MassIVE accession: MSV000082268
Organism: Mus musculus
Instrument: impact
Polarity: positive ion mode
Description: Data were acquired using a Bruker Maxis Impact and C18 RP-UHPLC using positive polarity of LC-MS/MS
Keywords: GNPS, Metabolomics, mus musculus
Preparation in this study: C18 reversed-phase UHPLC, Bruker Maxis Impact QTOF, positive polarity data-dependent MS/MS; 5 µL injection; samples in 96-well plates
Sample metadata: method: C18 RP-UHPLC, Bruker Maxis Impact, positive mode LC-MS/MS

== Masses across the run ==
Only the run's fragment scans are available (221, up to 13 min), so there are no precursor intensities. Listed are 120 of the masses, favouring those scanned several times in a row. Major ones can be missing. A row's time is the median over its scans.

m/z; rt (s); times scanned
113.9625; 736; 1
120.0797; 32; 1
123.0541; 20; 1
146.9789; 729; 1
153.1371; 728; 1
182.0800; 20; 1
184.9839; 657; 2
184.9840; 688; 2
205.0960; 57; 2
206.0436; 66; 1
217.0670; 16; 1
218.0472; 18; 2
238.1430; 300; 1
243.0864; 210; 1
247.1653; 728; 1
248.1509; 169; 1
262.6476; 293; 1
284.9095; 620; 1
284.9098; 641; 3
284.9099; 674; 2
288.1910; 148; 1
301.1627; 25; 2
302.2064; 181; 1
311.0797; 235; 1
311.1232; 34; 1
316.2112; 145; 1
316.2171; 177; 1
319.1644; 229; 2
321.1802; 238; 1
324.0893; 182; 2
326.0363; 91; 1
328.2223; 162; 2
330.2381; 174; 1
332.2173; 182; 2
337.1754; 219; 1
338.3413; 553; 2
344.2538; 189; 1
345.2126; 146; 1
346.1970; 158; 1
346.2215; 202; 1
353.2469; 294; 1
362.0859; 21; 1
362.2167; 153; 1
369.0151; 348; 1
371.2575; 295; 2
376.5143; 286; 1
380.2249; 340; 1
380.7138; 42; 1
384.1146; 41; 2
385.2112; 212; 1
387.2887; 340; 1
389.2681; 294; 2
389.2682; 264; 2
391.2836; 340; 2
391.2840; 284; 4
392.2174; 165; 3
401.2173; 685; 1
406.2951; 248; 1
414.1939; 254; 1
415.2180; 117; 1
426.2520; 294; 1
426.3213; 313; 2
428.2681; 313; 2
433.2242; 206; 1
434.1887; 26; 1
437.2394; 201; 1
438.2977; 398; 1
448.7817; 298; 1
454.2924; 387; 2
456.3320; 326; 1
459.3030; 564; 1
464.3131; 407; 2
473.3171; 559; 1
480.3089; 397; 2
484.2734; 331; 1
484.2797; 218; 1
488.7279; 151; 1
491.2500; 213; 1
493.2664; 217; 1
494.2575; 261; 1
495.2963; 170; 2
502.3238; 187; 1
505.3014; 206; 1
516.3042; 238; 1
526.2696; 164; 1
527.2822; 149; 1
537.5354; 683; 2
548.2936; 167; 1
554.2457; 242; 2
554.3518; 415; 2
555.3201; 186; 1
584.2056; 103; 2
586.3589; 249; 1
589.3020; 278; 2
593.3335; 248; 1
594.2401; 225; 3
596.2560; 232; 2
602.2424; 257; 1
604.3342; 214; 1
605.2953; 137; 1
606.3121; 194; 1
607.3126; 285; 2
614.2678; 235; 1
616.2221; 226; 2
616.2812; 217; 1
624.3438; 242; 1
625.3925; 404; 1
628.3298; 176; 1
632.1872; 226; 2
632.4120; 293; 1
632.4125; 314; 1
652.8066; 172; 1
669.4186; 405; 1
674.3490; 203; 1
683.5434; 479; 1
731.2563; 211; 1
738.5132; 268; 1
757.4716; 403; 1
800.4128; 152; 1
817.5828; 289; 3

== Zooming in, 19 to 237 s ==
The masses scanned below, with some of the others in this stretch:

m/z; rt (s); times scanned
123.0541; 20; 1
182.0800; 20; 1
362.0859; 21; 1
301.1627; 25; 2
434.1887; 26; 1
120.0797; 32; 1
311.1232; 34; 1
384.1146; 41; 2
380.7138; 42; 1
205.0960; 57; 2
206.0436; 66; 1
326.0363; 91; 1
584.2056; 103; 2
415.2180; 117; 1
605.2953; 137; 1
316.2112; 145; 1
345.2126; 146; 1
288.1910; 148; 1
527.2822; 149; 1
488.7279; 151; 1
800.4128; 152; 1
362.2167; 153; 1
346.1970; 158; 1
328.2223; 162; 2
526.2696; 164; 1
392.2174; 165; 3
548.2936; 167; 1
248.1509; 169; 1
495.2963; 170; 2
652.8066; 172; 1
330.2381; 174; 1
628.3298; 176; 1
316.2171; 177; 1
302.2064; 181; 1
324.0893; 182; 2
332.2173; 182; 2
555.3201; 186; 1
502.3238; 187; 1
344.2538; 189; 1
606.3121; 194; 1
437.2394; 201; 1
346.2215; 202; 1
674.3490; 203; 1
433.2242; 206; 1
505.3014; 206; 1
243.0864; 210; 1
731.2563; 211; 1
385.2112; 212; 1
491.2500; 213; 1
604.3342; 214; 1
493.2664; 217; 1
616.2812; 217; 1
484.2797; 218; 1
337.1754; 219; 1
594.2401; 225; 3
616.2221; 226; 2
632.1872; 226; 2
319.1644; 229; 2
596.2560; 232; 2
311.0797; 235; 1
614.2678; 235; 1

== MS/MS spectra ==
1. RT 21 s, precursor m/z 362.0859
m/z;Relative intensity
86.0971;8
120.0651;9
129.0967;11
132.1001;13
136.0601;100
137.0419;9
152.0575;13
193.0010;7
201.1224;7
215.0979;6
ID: Ion C11H17N5O7P+, likely [M+H]+ of C11H16N5O7P; structure open.
Peaks:
- 120.0651: C4H10NO3+
- 132.1001: C6H14NO2+
- 201.1224: C9H17N2O3+ loss of C2N3O4P

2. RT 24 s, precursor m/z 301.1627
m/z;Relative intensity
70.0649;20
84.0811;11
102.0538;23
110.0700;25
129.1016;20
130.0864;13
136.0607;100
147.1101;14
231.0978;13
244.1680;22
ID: Low-mass fragments fit 129.1016 C6H13N2O+, 110.0700 C5H8N3+, 102.0538 C4H8NO2+, 84.0811 C5H10N+, 70.0649 C4H8N+. Possible markers: 110.0700 (histidine immonium), 70.0649 (proline immonium).

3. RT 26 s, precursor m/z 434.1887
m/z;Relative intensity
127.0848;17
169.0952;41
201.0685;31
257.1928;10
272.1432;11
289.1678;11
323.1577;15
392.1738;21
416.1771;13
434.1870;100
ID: Ion C17H32N5O4S2+, likely [M+H]+ of C17H31N5O4S2; structure open.
Peaks:
- 127.0848: C6H11N2O+
- 169.0952: C8H13N2O2+
- 289.1678: C12H25N4O2S+ loss of C5H7NO2S
- 392.1738: C15H30N5O3S2+ loss of C2H2O
- 416.1771: C17H30N5O3S2+ loss of H2O
- 434.1870: C17H32N5O4S2+ (precursor)

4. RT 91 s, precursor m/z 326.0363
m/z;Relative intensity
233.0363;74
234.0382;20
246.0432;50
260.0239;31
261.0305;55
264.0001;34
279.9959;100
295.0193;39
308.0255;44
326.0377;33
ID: Ion formula C11H12N5O3S2+; adduct and structure open.
Peaks:
- 246.0432: C10H8N5OS+ loss of CH4O2S
- 260.0239: C7H10N5O2S2+ loss of C4H2O
- 261.0305: C10H7N5O2S+•
- 308.0255: C11H10N5O2S2+ loss of H2O
- 326.0377: C11H12N5O3S2+ (precursor)

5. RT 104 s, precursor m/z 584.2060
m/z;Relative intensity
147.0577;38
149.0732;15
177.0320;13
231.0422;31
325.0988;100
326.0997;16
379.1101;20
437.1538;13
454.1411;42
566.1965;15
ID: Best ion formula, uncertain: C21H38N5O10S2+.
Peaks:
- 147.0577: C5H11N2OS+
- 149.0732: C5H13N2OS+
- 437.1538: C17H29N2O9S+ loss of C4H9N3OS

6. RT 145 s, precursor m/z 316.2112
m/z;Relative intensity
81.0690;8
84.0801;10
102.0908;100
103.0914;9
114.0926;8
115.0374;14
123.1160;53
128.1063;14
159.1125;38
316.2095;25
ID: Ion C16H30NO5+, likely [M+H]+ of C16H29NO5; structure open. Likely class: Fatty Acyls.
Structure candidates for C16H29NO5 [M+H]+, most likely first:
- COC(=O)CCC(=O)OCCN1C(C)(C)CC(O)CC1(C)C, p=0.11
- CC1(C)CC(OC(=O)CCCC(=O)O)CC(C)(C)N1CCO (in silico), p=0.03
- COC(=O)CCC(=O)OC1CC(C)(C)N(CCO)C(C)(C)C1 (in silico), p=0.03
- not listed, p=0.83
Peaks:
- 81.0690: C6H9+
- 84.0801: C5H10N+
- 102.0908: C5H12NO+
- 115.0374: C5H7O3+
- 123.1160: C9H15+ loss of C7H15NO5
- 128.1063: C7H14NO+ loss of C9H16O4
- 316.2095: C16H30NO5+ (precursor)

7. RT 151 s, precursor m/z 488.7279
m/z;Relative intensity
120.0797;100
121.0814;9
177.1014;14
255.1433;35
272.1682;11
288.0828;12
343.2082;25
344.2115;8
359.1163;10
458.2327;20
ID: Low-mass fragments fit 120.0797 C8H10N+. Possible markers: 120.0797 (phenylalanine immonium).

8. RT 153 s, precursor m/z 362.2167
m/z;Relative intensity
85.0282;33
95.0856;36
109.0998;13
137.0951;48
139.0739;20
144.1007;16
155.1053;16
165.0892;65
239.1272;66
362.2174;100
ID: Candidate ion formulas, none certain: C17H32NO7+, score 0.48. Low-mass fragments fit 109.0998 C8H13+, 95.0856 C7H11+, 85.0282 C4H5O2+.

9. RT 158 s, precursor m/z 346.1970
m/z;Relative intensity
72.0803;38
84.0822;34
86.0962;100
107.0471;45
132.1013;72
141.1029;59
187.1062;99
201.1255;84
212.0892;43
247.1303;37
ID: Ion C15H28N3O6+, likely [M+H]+ of C15H27N3O6; structure open.
Structure candidates for C15H27N3O6 [M+H]+, most likely first:
- Val-Asp-Leu, CC(C)CC(NC(=O)C(CC(=O)O)NC(=O)C(N)C(C)C)C(=O)O, p=0.11
- not listed, p=0.89
Peaks:
- 72.0803: C4H10N+
- 86.0962: C5H12N+
- 107.0471: C5H5N3+•
- 132.1013: C6H14NO2+
- 187.1062: C8H15N2O3+ loss of C7H13NO3
- 201.1255: C14H17O+
- 212.0892: C10H14NO4+ loss of C5H14N2O2
- 247.1303: C13H17N3O2+•

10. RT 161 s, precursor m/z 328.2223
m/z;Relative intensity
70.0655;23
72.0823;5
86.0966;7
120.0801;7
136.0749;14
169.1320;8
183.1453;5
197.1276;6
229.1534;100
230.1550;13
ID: Tentatively Diprotin B, CC(C)CC(NC(=O)C1CCCN1C(=O)C(N)C(C)C)C(=O)O or a related isomer (C16H29N3O4, [M+H]+). Likely class: Carboxylic acids and derivatives.
Structure candidates for C16H29N3O4 [M+H]+, most likely first:
- Diprotin B, CC(C)CC(NC(=O)C1CCCN1C(=O)C(N)C(C)C)C(=O)O, p=0.30
- CCC(C)C(NC(=O)C1CCCN1C(=O)C(N)C(C)C)C(=O)O, p=0.11
- not listed, p=0.59
Peaks:
- 70.0655: C4H8N+
- 86.0966: C5H12N+
- 120.0801: C8H10N+
- 136.0749: C8H10NO+ loss of C8H20N2O3
- 169.1320: C9H17N2O+ loss of C7H13NO3
- 197.1276: C10H17N2O2+ loss of C6H13NO2
- 229.1534: C11H21N2O3+ loss of C5H9NO

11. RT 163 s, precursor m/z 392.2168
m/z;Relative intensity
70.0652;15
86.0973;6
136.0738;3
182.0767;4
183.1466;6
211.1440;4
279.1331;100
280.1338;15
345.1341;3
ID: Tentatively Ile-Pro-Tyr, CCC(C)C(N)C(=O)N1CCCC1C(=O)NC(Cc1ccc(O)cc1)C(=O)O or a related isomer (C20H29N3O5, [M+H]+).
Structure candidates for C20H29N3O5 [M+H]+, most likely first:
- Ile-Pro-Tyr, CCC(C)C(N)C(=O)N1CCCC1C(=O)NC(Cc1ccc(O)cc1)C(=O)O, p=0.18
- Leu-Pro-Tyr, CC(C)CC(N)C(=O)N1CCCC1C(=O)NC(Cc1ccc(O)cc1)C(=O)O, p=0.18
- not listed, p=0.64
Peaks:
- 70.0652: C4H8N+
- 279.1331: C14H19N2O4+ loss of C6H11NO

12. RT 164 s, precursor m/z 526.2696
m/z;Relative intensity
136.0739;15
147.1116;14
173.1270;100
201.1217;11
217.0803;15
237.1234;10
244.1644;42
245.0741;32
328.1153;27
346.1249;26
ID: Low-mass fragments fit 147.1116 C6H15N2O2+.

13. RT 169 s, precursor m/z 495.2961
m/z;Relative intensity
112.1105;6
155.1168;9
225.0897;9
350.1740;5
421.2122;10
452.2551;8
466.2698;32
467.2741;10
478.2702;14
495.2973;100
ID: Candidate ion formulas, none certain: C25H43N4O4S+, score 0.19; C27H44ClN2O4+, score 0.09; C31H40N2NaO2+, score 0.08. Low-mass fragments fit 112.1105 C7H14N+.

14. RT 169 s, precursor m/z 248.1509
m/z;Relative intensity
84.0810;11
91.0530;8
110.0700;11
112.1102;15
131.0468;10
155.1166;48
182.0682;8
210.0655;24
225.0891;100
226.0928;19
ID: Low-mass fragments fit 110.0700 C5H8N3+, 84.0810 C5H10N+.

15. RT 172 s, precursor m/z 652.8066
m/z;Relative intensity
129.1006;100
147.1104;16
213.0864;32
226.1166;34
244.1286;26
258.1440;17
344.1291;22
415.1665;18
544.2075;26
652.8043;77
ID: No annotation.

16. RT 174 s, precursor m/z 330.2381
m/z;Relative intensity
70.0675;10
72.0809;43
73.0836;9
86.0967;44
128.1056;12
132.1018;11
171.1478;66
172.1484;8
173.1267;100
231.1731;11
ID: Ion C16H32N3O4+, likely [M+H]+ of C16H31N3O4; structure open. This scan alone may not settle the call.
Peaks:
- 72.0809: C4H10N+
- 86.0967: C5H12N+
- 128.1056: C7H14NO+
- 132.1018: C6H14NO2+ loss of C10H18N2O2
- 171.1478: C9H19N2O+ loss of C7H13NO3
- 173.1267: C8H17N2O2+ loss of C8H15NO2

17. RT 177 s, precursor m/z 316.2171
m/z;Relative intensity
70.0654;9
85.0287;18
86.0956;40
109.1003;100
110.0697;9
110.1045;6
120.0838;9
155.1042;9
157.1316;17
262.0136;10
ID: Low-mass fragments fit 110.0697 C5H8N3+, 109.1003 C8H13+, 86.0956 C5H12N+, 85.0287 C4H5O2+, 70.0654 C4H8N+. Possible markers: 86.0956 (leucine or isoleucine immonium).

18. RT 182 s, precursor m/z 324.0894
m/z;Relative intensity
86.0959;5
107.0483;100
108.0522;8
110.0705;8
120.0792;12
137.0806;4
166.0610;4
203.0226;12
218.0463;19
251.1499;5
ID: Best ion formula, uncertain: C15H18NO5S+.
Peaks:
- 86.0959: C5H12N+
- 107.0483: C7H7O+
- 120.0792: C8H10N+
- 137.0806: C5H13O4+ loss of C10H5NOS
- 203.0226: C7H9NO4S+•
- 218.0463: C8H12NO4S+ loss of C7H6O

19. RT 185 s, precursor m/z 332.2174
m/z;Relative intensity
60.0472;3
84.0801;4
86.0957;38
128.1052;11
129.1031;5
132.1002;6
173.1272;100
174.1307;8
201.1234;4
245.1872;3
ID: Ion C15H30N3O5+, likely [M+H]+ of C15H29N3O5; structure open. Likely class: Carboxylic acids and derivatives.
Structure candidates for C15H29N3O5 [M+H]+, most likely first:
- Ser-Ile-Ile, CCC(C)C(NC(=O)C(NC(=O)C(N)CO)C(C)CC)C(=O)O, p=0.16
- Ser-Ile-Leu, CCC(C)C(NC(=O)C(N)CO)C(=O)NC(CC(C)C)C(=O)O, p=0.10
- Ser-Leu-Leu, CC(C)CC(NC(=O)C(CC(C)C)NC(=O)C(N)CO)C(=O)O, p=0.04
- Ser-Leu-Ile, CCC(C)C(NC(=O)C(CC(C)C)NC(=O)C(N)CO)C(=O)O, p=0.04
- not listed, p=0.66
Peaks:
- 86.0957: C5H12N+
- 128.1052: C7H14NO+
- 132.1002: C6H14NO2+
- 173.1272: C8H17N2O2+ loss of C7H13NO3

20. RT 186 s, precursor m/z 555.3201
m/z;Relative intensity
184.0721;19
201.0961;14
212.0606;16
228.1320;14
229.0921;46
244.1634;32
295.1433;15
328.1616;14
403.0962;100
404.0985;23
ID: No confident match or formula.

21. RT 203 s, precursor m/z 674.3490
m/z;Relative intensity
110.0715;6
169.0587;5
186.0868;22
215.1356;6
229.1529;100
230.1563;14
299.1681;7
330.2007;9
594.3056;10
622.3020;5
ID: Best ion formula, uncertain: C32H48N7O9+. This ion alone may not settle the call.
Peaks:
- 169.0587: C7H9N2O3+
- 186.0868: C7H12N3O3+
- 229.1529: C11H21N2O3+
- 594.3056: C28H44N5O9+ loss of C4H4N2

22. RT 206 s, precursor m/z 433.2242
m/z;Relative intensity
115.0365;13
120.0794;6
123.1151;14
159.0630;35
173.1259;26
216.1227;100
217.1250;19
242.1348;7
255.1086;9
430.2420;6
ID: Low-mass fragments fit 123.1151 C9H15+, 120.0794 C8H10N+.

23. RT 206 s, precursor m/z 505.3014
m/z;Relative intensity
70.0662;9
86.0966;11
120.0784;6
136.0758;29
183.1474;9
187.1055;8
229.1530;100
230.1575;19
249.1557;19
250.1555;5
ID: Tentatively CCC(C)C(NC(=O)C1CCCN1C(=O)C(NC(=O)C(N)Cc1ccc(O)cc1)C(C)CC)C(=O)O or a related isomer (C26H40N4O6, [M+H]+).
Peaks:
- 86.0966: C5H12N+
- 183.1474: C10H19N2O+
- 187.1055: C8H15N2O3+
- 229.1530: C11H21N2O3+

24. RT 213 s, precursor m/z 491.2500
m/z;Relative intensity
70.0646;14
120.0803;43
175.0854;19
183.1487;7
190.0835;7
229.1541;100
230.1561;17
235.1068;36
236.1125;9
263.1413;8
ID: Ion C24H35N4O7+, likely [M+H]+ of C24H34N4O7; structure open.
Structure candidates for C24H34N4O7 [M+H]+, most likely first:
- CCC(C)C(NC(=O)C1CCCN1C(=O)C(Cc1ccccc1)NC(=O)C(N)CC(=O)O)C(=O)O (in silico), p=0.15
- CC(C)CC(NC(=O)C1CCCN1C(=O)C(Cc1ccccc1)NC(=O)C(N)CC(=O)O)C(=O)O (in silico), p=0.06
- not listed, p=0.79
Peaks:
- 70.0646: C4H8N+
- 120.0803: C8H10N+
- 175.0854: C10H11N2O+
- 183.1487: C10H19N2O+
- 229.1541: C11H21N2O3+
- 235.1068: C12H15N2O3+
- 263.1413: C19H19O+

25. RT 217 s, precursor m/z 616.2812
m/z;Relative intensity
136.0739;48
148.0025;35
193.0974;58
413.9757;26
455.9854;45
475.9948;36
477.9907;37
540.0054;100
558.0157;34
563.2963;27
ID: Unknown.

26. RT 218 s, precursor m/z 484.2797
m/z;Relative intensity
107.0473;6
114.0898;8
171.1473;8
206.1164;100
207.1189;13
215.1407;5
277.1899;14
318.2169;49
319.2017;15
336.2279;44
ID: [M+H]+ of C27H37N3O5; best candidate, uncertain: CC(=O)NCCCCN(CCCNC(=O)CCc1ccc(O)cc1)C(=O)CCc1ccc(O)cc1.
Structure candidates for C27H37N3O5 [M+H]+, most likely first:
- CC(=O)NCCCCN(CCCNC(=O)CCc1ccc(O)cc1)C(=O)CCc1ccc(O)cc1, p=0.65
- not listed, p=0.35
Peaks:
- 114.0898: C6H12NO+
- 171.1473: C9H19N2O+
- 206.1164: C12H16NO2+
- 215.1407: C15H19O+
- 277.1899: C16H25N2O2+
- 336.2279: C23H30NO+ loss of C4H8N2O4

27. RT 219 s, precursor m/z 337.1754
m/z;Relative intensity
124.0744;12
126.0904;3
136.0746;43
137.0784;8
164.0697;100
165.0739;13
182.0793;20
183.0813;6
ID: Best ion formula, uncertain: C17H25N2O5+.
Peaks:
- 124.0744: C7H10NO+
- 136.0746: C8H10NO+
- 164.0697: C9H10NO2+ loss of C8H15NO3
- 182.0793: C9H12NO3+ loss of C8H13NO2

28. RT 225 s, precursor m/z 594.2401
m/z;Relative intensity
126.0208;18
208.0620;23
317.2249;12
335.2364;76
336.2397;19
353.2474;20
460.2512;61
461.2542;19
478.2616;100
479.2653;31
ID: Ion C26H44NO10S2+, likely [M+H]+ of C26H43NO10S2; structure open. Likely class: Steroids and steroid derivatives.
Structure candidates for C26H43NO10S2 [M+H]+, most likely first:
- CC(CCC(=O)NCCS(=O)(=O)O)C1CCC2C3C(=O)CC4CC(OS(=O)(=O)O)CCC4(C)C3CC(O)C12C (in silico), p=0.04
- CC(CCC(=O)NCCS(=O)(=O)O)C1CCC2C3C(OS(=O)(=O)O)CC4CC(=O)CCC4(C)C3CC(O)C12C (in silico), p=0.03
- CC(CCC(=O)NCCS(=O)(=O)O)C1CCC2C3C(O)CC4CC(=O)CCC4(C)C3CC(OS(=O)(=O)O)C12C (in silico), p=0.03
- not listed, p=0.90
Peaks:
- 126.0208: C2H8NO3S+
- 208.0620: C7H14NO4S+
- 317.2249: C24H29+
- 353.2474: C21H37O2S+

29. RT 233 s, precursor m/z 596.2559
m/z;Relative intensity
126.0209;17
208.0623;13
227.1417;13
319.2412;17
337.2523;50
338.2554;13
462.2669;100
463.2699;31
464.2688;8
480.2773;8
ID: Tentatively 3-Sulfocholyltaurine, CC(CCC(=O)NCCS(=O)(=O)O)C1CCC2C3C(O)CC4CC(OS(=O)(=O)O)CCC4(C)C3CC(O)C12C or a related isomer (C26H45NO10S2, [M+H]+). Likely class: Steroids and steroid derivatives.
Structure candidates for C26H45NO10S2 [M+H]+, most likely first:
- 3-Sulfocholyltaurine, CC(CCC(=O)NCCS(=O)(=O)O)C1CCC2C3C(O)CC4CC(OS(=O)(=O)O)CCC4(C)C3CC(O)C12C, p=0.40
- CC(CCC(=O)NCCS(=O)(=O)O)C1CCC2C3C(OS(=O)(=O)O)CC4CC(O)CCC4(C)C3CC(O)C12C, p=0.13
- CC(CCC(=O)NCCS(=O)(=O)O)C1CCC2C3C(OS(=O)(=O)O)C(O)C4CC(O)CCC4(C)C3CCC12C, p=0.06
- not listed, p=0.41
Peaks:
- 126.0209: C2H8NO3S+
- 208.0623: C7H14NO4S+
- 227.1417: C16H19O+
- 337.2523: C21H37OS+

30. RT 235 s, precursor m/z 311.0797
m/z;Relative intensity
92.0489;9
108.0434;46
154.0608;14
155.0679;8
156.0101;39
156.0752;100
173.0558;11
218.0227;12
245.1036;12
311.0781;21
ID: Likely Sulfadimethoxine, COc1cc(NS(=O)(=O)c2ccc(N)cc2)nc(OC)n1 (C12H14N4O4S, [M+H]+). Likely class: Benzene and substituted derivatives.
Structure candidates for C12H14N4O4S [M+H]+, most likely first:
- Sulfadimethoxine, COc1cc(NS(=O)(=O)c2ccc(N)cc2)nc(OC)n1, p=0.79
- sulphamoprine, COc1cc(OC)nc(NS(=O)(=O)c2ccc(N)cc2)n1, p=0.09
- Sulfadoxine, COc1ncnc(NS(=O)(=O)c2ccc(N)cc2)c1OC, p=0.05
- not listed, p=0.07
Peaks:
- 92.0489: C6H6N+
- 108.0434: C6H6NO+
- 154.0608: C6H8N3O2+ loss of C6H7NO2S
- 156.0101: C6H6NO2S+ loss of C6H9N3O2
- 156.0752: C6H10N3O2+ loss of C6H5NO2S
- 218.0227: C6H8N3O4S+ loss of C6H7N
- 311.0781: C12H15N4O4S+ (precursor)

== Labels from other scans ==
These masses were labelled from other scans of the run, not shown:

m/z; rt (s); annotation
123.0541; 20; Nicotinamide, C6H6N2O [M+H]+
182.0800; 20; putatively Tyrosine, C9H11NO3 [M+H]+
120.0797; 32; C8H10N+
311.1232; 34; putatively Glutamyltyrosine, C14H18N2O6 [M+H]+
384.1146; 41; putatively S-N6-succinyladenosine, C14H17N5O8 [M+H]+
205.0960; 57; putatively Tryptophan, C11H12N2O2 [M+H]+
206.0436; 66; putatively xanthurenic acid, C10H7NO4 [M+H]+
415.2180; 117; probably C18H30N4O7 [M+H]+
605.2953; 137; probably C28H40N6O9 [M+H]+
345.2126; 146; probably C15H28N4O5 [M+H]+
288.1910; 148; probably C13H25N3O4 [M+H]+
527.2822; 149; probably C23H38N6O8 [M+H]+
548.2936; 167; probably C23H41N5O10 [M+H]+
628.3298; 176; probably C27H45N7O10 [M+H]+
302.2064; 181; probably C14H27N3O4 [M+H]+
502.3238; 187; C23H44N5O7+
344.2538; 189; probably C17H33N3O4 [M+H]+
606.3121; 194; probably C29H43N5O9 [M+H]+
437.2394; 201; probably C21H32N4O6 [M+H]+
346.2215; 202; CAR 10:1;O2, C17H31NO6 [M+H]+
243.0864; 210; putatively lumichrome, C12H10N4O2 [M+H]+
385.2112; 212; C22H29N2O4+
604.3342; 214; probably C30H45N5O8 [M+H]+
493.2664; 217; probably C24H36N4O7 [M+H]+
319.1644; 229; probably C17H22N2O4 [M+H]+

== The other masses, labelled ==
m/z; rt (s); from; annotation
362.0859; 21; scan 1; probably C11H16N5O7P [M+H]+
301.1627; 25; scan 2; unassigned
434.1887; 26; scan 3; probably C17H31N5O4S2 [M+H]+
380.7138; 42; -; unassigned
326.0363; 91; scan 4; C11H12N5O3S2+
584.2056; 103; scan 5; tentatively C21H38N5O10S2+
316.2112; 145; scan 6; probably C16H29NO5 [M+H]+
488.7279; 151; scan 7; unassigned
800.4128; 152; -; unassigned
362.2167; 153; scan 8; unassigned
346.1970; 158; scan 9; probably C15H27N3O6 [M+H]+
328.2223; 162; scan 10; tentatively Diprotin B or an isomer, C16H29N3O4 [M+H]+
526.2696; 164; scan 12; unassigned
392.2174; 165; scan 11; tentatively Ile-Pro-Tyr or an isomer, C20H29N3O5 [M+H]+
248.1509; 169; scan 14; unassigned
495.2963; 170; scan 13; unassigned
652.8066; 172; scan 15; unassigned
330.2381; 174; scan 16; probably C16H31N3O4 [M+H]+
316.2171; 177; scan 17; unassigned
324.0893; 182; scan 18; tentatively C15H18NO5S+
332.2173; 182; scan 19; probably C15H29N3O5 [M+H]+
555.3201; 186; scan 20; unassigned
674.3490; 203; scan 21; tentatively C32H48N7O9+
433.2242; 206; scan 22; unassigned
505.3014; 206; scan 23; tentatively CCC(C)C(NC(=O)C1CCCN1C(=O)C(NC(=O)C(N)Cc1ccc(O)cc1)C(C)CC)C(=O)O or an isomer, C26H40N4O6 [M+H]+
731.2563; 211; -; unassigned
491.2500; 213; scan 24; probably C24H34N4O7 [M+H]+
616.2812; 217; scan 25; unassigned
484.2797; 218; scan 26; tentatively CC(=O)NCCCCN(CCCNC(=O)CCc1ccc(O)cc1)C(=O)CCc1ccc(O)cc1, C27H37N3O5 [M+H]+
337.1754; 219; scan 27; tentatively C17H25N2O5+
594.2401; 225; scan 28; probably C26H43NO10S2 [M+H]+
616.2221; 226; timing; probably [M+Na]+ of the molecule that gives 594.2401 (C26H43NO10S2)
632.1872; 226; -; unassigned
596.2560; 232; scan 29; tentatively 3-Sulfocholyltaurine or an isomer, C26H45NO10S2 [M+H]+
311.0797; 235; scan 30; likely Sulfadimethoxine, C12H14N4O4S [M+H]+, often an added standard
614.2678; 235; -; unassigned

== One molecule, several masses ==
- At 225 s, 2 masses probably come from one molecule, C26H43NO10S2: 594.2401 [M+H]+ and 616.2221 [M+Na]+.